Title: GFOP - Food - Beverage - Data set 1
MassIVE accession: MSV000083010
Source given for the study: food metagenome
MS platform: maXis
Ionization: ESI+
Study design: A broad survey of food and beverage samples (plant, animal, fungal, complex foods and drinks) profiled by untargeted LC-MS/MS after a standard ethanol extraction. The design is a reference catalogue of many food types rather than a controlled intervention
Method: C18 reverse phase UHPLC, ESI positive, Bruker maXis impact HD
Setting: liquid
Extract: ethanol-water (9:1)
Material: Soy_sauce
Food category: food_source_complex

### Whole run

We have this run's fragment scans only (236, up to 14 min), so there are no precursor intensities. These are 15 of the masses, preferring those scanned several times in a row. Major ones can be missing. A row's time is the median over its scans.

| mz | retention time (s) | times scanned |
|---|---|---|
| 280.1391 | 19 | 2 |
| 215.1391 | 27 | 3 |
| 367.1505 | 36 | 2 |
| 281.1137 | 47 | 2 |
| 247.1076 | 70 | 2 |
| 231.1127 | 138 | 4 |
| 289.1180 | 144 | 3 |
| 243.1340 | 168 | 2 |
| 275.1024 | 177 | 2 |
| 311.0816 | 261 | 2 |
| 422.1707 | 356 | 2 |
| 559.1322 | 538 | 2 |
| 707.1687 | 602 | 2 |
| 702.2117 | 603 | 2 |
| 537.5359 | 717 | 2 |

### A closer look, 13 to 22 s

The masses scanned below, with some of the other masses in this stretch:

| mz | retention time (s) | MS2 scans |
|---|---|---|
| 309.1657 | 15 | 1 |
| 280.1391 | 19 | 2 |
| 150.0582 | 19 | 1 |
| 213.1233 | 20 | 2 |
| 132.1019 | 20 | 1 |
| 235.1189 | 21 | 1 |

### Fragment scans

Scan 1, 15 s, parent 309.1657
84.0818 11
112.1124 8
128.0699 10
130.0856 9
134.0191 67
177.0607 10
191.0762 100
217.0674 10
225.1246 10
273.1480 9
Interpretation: Ion formula C12H25N2O7+; adduct and structure open. A better scan would help confirm this. Some main peaks are unassigned, so the spectrum may be mixed.

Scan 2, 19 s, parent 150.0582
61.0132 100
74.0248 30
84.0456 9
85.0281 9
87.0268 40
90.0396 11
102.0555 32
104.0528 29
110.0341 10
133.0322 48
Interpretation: Ion formula C5H12NO2S+; adduct and structure open.

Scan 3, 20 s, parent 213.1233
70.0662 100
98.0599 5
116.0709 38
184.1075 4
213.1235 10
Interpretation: Ion formula C10H17N2O3+; adduct and structure open. A better scan would help confirm this.

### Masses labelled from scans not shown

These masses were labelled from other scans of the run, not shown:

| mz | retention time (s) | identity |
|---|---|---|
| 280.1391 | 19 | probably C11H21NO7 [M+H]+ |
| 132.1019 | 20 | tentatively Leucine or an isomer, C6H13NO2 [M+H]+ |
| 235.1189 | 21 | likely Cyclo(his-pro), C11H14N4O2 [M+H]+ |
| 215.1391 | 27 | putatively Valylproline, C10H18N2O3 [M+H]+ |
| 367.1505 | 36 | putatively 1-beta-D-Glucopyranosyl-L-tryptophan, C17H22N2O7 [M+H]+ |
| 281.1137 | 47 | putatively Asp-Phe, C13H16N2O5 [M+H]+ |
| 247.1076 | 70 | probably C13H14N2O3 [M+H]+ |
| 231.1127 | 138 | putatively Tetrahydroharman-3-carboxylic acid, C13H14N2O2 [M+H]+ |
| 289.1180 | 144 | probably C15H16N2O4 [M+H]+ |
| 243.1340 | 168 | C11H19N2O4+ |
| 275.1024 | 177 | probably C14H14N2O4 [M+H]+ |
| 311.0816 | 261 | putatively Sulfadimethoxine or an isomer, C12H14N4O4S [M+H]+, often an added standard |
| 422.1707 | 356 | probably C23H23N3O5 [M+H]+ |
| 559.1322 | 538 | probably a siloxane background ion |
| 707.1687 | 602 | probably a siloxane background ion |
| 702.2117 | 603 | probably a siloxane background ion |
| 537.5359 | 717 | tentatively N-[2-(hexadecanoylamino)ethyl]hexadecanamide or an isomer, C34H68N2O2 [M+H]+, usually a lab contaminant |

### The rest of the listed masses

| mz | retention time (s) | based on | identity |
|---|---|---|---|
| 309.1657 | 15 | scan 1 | probably C12H25N2O7+ (the spectrum may be mixed) |
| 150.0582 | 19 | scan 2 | probably C5H12NO2S+ |
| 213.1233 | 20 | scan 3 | probably C10H17N2O3+ |